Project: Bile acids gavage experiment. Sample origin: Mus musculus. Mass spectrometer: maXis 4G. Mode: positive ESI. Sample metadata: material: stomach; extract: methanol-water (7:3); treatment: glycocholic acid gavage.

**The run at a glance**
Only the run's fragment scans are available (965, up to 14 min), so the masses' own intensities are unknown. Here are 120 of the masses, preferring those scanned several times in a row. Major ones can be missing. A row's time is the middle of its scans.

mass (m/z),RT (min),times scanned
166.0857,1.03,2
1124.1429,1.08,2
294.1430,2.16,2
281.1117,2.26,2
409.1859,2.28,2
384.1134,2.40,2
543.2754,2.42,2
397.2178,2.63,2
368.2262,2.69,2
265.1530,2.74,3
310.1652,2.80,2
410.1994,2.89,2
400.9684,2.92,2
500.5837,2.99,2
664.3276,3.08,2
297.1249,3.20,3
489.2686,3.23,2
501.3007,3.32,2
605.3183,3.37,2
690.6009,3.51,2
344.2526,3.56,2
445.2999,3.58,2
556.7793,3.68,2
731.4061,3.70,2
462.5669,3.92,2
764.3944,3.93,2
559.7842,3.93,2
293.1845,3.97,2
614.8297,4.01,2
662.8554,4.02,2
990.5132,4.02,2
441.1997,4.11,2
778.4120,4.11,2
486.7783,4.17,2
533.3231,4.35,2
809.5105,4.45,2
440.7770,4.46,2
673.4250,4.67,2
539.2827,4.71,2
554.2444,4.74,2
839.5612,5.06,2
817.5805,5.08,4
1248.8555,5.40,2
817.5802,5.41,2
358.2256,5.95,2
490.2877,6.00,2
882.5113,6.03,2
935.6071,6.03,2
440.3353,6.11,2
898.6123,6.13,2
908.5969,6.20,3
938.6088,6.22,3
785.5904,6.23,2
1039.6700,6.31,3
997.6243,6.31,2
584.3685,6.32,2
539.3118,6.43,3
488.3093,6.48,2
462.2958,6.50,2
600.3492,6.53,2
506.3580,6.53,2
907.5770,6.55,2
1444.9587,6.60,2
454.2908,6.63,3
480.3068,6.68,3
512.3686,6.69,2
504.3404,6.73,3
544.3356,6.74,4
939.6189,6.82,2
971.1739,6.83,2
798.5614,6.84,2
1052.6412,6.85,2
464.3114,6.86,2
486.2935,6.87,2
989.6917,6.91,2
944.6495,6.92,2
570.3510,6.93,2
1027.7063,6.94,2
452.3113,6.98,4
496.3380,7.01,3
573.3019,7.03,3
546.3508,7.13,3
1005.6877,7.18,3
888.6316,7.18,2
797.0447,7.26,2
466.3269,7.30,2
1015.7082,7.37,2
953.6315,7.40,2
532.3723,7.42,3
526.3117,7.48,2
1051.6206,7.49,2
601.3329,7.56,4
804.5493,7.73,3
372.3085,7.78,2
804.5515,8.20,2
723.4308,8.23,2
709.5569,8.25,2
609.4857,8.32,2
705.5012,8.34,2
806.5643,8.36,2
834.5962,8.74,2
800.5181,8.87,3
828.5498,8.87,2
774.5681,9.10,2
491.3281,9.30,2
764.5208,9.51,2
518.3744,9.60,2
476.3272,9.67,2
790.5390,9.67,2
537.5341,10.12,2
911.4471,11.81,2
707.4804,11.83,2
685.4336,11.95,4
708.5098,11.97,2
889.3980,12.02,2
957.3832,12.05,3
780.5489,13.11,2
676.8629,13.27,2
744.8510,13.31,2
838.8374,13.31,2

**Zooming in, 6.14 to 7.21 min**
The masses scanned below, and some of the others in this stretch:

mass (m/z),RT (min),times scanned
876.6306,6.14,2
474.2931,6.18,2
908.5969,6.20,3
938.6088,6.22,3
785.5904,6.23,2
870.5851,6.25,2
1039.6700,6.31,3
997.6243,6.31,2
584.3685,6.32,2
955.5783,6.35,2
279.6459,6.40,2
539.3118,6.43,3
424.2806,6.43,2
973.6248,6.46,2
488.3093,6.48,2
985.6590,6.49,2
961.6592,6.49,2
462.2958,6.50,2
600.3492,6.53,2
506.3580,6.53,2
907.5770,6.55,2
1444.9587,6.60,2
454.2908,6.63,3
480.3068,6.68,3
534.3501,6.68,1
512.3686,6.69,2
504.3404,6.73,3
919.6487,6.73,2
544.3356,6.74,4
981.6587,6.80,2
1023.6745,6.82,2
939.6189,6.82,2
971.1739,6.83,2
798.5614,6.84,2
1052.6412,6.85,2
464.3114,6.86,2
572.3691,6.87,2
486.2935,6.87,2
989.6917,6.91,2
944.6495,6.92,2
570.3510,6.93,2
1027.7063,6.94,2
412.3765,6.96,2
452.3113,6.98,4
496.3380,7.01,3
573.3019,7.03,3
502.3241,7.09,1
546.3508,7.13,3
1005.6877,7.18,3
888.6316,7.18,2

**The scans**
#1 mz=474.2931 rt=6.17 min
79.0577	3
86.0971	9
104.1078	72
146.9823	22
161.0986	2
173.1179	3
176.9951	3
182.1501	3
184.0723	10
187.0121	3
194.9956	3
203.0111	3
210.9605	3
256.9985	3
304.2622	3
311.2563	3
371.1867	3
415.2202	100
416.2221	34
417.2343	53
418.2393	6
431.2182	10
Likely the lipid LPC O-14:1 (C22H46NO6P, [M+Na]+).
Peaks: m/z 86.0971 C5H12N+ | m/z 104.1078 C5H14NO+ | m/z 146.9823 C2H5NaO4P+ | m/z 415.2202 C19H37NaO6P+ (C3H9N lost)

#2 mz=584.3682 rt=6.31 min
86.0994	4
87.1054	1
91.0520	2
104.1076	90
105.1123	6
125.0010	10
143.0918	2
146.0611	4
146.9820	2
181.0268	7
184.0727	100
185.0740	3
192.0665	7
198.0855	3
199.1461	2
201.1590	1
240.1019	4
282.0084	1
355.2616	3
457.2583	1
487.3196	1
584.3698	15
A weak lead: LPC 23:5, C31H54NO7P, [M+H]+.
Peaks: m/z 104.1076 C5H14NO+ | m/z 125.0010 C2H6O4P+ | m/z 146.0611 C9H8NO+ | m/z 181.0268 C5H10O5P+ | m/z 184.0727 C5H15NO4P+ | m/z 192.0665 C10H10NO3+ | m/z 584.3698 precursor

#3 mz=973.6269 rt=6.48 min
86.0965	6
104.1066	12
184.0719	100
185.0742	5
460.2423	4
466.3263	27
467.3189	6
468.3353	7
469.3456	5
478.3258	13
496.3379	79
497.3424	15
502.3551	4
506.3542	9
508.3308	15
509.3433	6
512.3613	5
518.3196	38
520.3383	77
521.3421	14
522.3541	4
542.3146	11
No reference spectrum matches. Formula: undetermined. Small ions: 104.1066 C5H14NO+, 86.0965 C5H12N+.

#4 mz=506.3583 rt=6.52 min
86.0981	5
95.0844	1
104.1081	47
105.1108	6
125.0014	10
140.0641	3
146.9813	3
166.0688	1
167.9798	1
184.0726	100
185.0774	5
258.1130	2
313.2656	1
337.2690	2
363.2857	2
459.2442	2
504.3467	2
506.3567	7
Composition C26H53NO6P+; not identified further. Class: Glycerophospholipids. This scan alone may not settle the call.
Peaks: m/z 104.1081 C5H14NO+ | m/z 184.0726 C5H15NO4P+ | m/z 506.3567 precursor

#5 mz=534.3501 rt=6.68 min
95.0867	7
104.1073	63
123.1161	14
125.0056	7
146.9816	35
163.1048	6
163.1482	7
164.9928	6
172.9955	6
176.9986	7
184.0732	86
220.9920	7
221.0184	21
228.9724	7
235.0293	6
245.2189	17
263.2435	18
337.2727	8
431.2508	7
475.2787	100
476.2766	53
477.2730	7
Composition C27H53NO7P+; not identified further. Class: Glycerophospholipids. This scan alone may not settle the call.
Peaks: m/z 95.0867 C7H11+ | m/z 104.1073 C5H14NO+ | m/z 123.1161 C9H15+ | m/z 163.1482 C12H19+ | m/z 184.0732 C5H15NO4P+ | m/z 337.2727 C21H37O3+ | m/z 476.2766 C23H43NO7P+ (C4H10 lost)

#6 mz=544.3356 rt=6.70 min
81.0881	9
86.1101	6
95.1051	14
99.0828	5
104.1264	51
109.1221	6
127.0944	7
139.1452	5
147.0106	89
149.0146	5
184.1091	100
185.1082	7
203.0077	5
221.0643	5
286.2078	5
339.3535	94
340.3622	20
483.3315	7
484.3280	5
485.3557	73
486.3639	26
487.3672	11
Composition C26H52NNaO7P+; not identified further. This scan alone may not settle the call. Much of the strong signal is not assigned to this ion.

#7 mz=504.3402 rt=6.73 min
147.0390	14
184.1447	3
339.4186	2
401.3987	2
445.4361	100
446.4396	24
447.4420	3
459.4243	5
Composition C24H52NNaO6P+; not identified further. This scan alone may not settle the call. Much of the strong signal is not assigned to this ion.

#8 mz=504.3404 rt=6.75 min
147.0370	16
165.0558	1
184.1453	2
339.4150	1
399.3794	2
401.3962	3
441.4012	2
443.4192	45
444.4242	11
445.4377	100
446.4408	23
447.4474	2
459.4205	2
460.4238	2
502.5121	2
Composition C24H52NNaO6P+; not identified further. This scan alone may not settle the call. Much of the strong signal is not assigned to this ion.

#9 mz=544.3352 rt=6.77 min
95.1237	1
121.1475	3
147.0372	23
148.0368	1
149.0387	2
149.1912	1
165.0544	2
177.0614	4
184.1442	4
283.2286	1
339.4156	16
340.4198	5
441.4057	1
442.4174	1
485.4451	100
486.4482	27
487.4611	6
Composition C26H52NNaO7P+; not identified further. This scan alone may not settle the call. Much of the strong signal is not assigned to this ion.

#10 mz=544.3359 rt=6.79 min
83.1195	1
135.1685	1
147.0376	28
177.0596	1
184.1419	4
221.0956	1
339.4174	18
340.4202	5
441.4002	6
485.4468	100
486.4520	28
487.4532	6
Tentative composition C26H52NNaO7P+. This scan alone may not settle the call. Much of the strong signal is not assigned to this ion.

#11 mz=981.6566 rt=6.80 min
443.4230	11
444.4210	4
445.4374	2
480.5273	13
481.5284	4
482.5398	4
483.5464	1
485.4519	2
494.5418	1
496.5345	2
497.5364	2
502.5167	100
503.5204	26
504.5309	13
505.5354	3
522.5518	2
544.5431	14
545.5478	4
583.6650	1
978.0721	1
Tentative composition C48H100N2NaO12P2+. This ion alone may not settle the call.

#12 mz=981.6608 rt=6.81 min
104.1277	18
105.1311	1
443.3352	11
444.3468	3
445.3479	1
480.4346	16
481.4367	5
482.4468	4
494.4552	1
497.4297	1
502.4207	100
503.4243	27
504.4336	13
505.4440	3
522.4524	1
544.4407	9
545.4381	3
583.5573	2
Tentative composition C48H100N2NaO12P2+. This ion alone may not settle the call.

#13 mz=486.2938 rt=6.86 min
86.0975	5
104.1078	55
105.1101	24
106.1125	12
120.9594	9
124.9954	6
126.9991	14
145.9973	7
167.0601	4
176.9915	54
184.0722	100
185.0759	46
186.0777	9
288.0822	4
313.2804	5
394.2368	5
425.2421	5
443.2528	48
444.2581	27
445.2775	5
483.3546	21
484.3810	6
Composition C23H46NNaO6P+; not identified further.

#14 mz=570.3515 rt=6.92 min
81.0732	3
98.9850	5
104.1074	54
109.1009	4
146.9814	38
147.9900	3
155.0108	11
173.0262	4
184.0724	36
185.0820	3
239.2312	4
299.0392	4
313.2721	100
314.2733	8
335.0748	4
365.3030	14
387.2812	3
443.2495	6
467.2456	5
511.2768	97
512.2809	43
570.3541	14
A weak lead: LPC 20:2, C28H54NO7P, [M+Na]+.
Peaks: m/z 104.1074 C5H14NO+ | m/z 146.9814 C2H5NaO4P+ | m/z 313.2721 C19H37O3+ | m/z 365.3030 C21H42NaO3+ | m/z 570.3541 precursor

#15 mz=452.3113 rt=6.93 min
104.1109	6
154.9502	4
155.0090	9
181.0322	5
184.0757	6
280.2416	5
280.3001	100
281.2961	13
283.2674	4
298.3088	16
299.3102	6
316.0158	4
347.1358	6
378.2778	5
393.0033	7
A weak lead: LPE O-17:1, C22H46NO6P, [M+H]+. This scan alone may not settle the call.
Peaks: m/z 280.3001 C19H38N+ | m/z 378.2778 C19H41NO4P+ (C3H6O2 lost)

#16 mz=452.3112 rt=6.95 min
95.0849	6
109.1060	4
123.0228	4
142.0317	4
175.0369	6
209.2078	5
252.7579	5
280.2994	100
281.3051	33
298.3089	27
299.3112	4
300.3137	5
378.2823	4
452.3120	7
A weak lead: LPE O-17:1, C22H46NO6P, [M+H]+.
Peaks: m/z 95.0849 C7H11+ | m/z 175.0369 C3H12O6P+ | m/z 280.2994 C19H38N+ | m/z 298.3089 C19H40NO+ | m/z 452.3120 precursor

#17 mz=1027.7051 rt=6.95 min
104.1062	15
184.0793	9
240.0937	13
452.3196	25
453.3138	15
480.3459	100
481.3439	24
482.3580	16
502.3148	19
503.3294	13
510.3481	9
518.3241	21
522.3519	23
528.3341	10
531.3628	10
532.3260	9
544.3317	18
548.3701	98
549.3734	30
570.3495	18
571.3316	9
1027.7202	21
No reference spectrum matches. Formula: undetermined. Small ions: 104.1062 C5H14NO+.

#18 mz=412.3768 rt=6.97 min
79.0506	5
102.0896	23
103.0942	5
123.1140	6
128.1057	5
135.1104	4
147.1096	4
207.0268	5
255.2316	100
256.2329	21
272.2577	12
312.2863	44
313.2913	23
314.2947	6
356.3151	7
Likely formula C25H49NO3 ([M+H]+, ion C25H50NO3+). Class: Fatty Acyls. This scan alone may not settle the call.
Possible structures for C25H49NO3 [M+H]+ (probability): CCCCCCCCCCCCCC(=O)OCCN1C(C)(C)CC(O)CC1(C)C (in silico) (0.15) | not listed (0.85)
Peaks: m/z 255.2316 C16H31O2+ | m/z 272.2577 C16H34NO2+ | m/z 313.2913 C23H37+ | m/z 356.3151 C21H42NO3+ (C4H8 lost)

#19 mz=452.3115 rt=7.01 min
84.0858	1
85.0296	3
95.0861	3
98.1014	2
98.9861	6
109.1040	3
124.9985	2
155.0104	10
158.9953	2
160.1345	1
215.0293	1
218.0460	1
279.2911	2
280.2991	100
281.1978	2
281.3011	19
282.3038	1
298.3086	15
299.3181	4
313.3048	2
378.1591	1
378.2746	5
A weak lead: LPE O-17:1, C22H46NO6P, [M+H]+.
Peaks: m/z 155.0104 C3H8O5P+ | m/z 280.2991 C19H38N+

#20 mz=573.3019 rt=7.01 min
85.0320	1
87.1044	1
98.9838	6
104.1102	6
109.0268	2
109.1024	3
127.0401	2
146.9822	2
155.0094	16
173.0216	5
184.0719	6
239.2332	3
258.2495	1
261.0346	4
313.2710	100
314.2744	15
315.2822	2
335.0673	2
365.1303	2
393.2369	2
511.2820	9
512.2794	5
Tentative composition C25H50O12P+. This scan alone may not settle the call.

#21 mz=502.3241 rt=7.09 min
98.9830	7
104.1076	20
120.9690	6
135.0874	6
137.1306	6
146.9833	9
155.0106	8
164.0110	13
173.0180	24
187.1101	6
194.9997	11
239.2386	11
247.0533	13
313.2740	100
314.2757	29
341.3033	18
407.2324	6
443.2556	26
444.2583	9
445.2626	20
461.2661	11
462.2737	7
Tentative composition C24H50NNaO6P+. Class: Glycerophospholipids.
Peaks: m/z 104.1076 C5H14NO+ | m/z 120.9690 C2H2O4P+ | m/z 239.2386 C16H31O+ | m/z 313.2740 C19H37O3+ | m/z 341.3033 C21H41O3+ | m/z 443.2556 C21H41NaO6P+ (C3H9N lost)

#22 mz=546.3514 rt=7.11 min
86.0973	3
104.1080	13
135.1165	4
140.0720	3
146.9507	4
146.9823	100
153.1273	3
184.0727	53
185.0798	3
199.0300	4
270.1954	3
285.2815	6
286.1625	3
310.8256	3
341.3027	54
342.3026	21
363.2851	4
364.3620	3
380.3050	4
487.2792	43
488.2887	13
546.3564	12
Likely the lipid LPC 18:0 (C26H54NO7P, [M+Na]+).
Peaks: m/z 104.1080 C5H14NO+ | m/z 135.1165 C10H15+ | m/z 146.9823 C2H5NaO4P+ | m/z 342.3026 C20H40NO3+ | m/z 363.2851 C21H40NaO3+ | m/z 487.2792 C23H45NaO7P+ (C3H9N lost) | m/z 546.3564 precursor

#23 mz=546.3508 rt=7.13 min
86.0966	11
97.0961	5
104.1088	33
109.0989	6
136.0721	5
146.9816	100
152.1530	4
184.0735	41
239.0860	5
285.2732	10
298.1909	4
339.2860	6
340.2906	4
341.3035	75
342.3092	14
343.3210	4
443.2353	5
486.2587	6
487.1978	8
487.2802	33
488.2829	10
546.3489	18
Likely the lipid LPC 18:0 (C26H54NO7P, [M+Na]+).
Peaks: m/z 86.0966 C5H12N+ | m/z 146.9816 C2H5NaO4P+ | m/z 339.2860 C19H40NaO3+ | m/z 341.3035 C21H41O3+ | m/z 343.3210 C21H43O3+ | m/z 487.2802 C23H45NaO7P+ (C3H9N lost) | m/z 546.3489 precursor

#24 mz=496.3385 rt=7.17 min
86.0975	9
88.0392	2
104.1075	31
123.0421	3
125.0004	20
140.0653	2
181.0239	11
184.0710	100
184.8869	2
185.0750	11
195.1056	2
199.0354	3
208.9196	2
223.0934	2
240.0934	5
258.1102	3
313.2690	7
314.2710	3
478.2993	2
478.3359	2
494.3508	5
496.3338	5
Composition C24H51NO7P+; not identified further. This scan alone may not settle the call.

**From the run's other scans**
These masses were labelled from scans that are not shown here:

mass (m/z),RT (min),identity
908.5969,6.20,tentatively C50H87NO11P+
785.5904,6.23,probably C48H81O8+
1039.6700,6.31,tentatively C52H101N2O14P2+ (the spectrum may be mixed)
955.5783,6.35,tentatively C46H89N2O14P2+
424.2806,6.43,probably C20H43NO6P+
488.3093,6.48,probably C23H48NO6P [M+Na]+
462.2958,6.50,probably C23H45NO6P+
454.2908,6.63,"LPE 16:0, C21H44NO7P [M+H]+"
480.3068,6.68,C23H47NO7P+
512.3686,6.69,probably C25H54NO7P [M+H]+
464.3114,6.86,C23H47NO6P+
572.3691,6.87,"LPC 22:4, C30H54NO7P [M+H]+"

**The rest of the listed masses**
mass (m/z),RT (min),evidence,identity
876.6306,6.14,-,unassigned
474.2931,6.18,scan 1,"likely LPC O-14:1, C22H46NO6P [M+Na]+"
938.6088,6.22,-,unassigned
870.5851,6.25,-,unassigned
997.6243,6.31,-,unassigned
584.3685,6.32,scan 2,"tentatively LPC 23:5, C31H54NO7P [M+H]+"
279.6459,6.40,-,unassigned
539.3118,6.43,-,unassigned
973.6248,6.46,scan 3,unassigned
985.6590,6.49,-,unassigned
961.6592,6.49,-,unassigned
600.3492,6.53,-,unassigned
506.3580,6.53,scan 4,probably C26H53NO6P+
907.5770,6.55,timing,probably [2M+H]+ of the molecule that gives 454.2908 (LPE 16:0)
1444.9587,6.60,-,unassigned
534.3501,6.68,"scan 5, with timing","probably C27H53NO7P+, though it may just be [M+Na]+ of the molecule that gives 512.3686 (C25H54NO7P)"
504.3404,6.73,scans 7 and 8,probably C24H52NNaO6P+ (the spectrum may be mixed)
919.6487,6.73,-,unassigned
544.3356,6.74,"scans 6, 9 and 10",probably C26H52NNaO7P+ (the spectrum may be mixed)
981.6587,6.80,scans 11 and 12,tentatively C48H100N2NaO12P2+
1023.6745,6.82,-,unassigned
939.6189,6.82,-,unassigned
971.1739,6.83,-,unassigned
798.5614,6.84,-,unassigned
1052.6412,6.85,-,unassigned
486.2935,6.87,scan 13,probably C23H46NNaO6P+
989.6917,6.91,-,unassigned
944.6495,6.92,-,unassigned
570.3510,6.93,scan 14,"tentatively LPC 20:2, C28H54NO7P [M+Na]+"
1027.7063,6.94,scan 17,unassigned
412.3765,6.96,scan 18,probably C25H49NO3 [M+H]+
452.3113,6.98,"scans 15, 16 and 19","tentatively LPE O-17:1, C22H46NO6P [M+H]+"
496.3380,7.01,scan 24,probably C24H51NO7P+
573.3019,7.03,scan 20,tentatively C25H50O12P+
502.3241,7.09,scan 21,tentatively C24H50NNaO6P+
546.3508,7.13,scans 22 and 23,"likely LPC 18:0, C26H54NO7P [M+Na]+"
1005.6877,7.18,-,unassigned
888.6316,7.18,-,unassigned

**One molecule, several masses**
- At 6.63 min, 2 masses probably come from one molecule, LPE 16:0 (C21H44NO7P): 454.2908 [M+H]+ and 907.5770 [2M+H]+.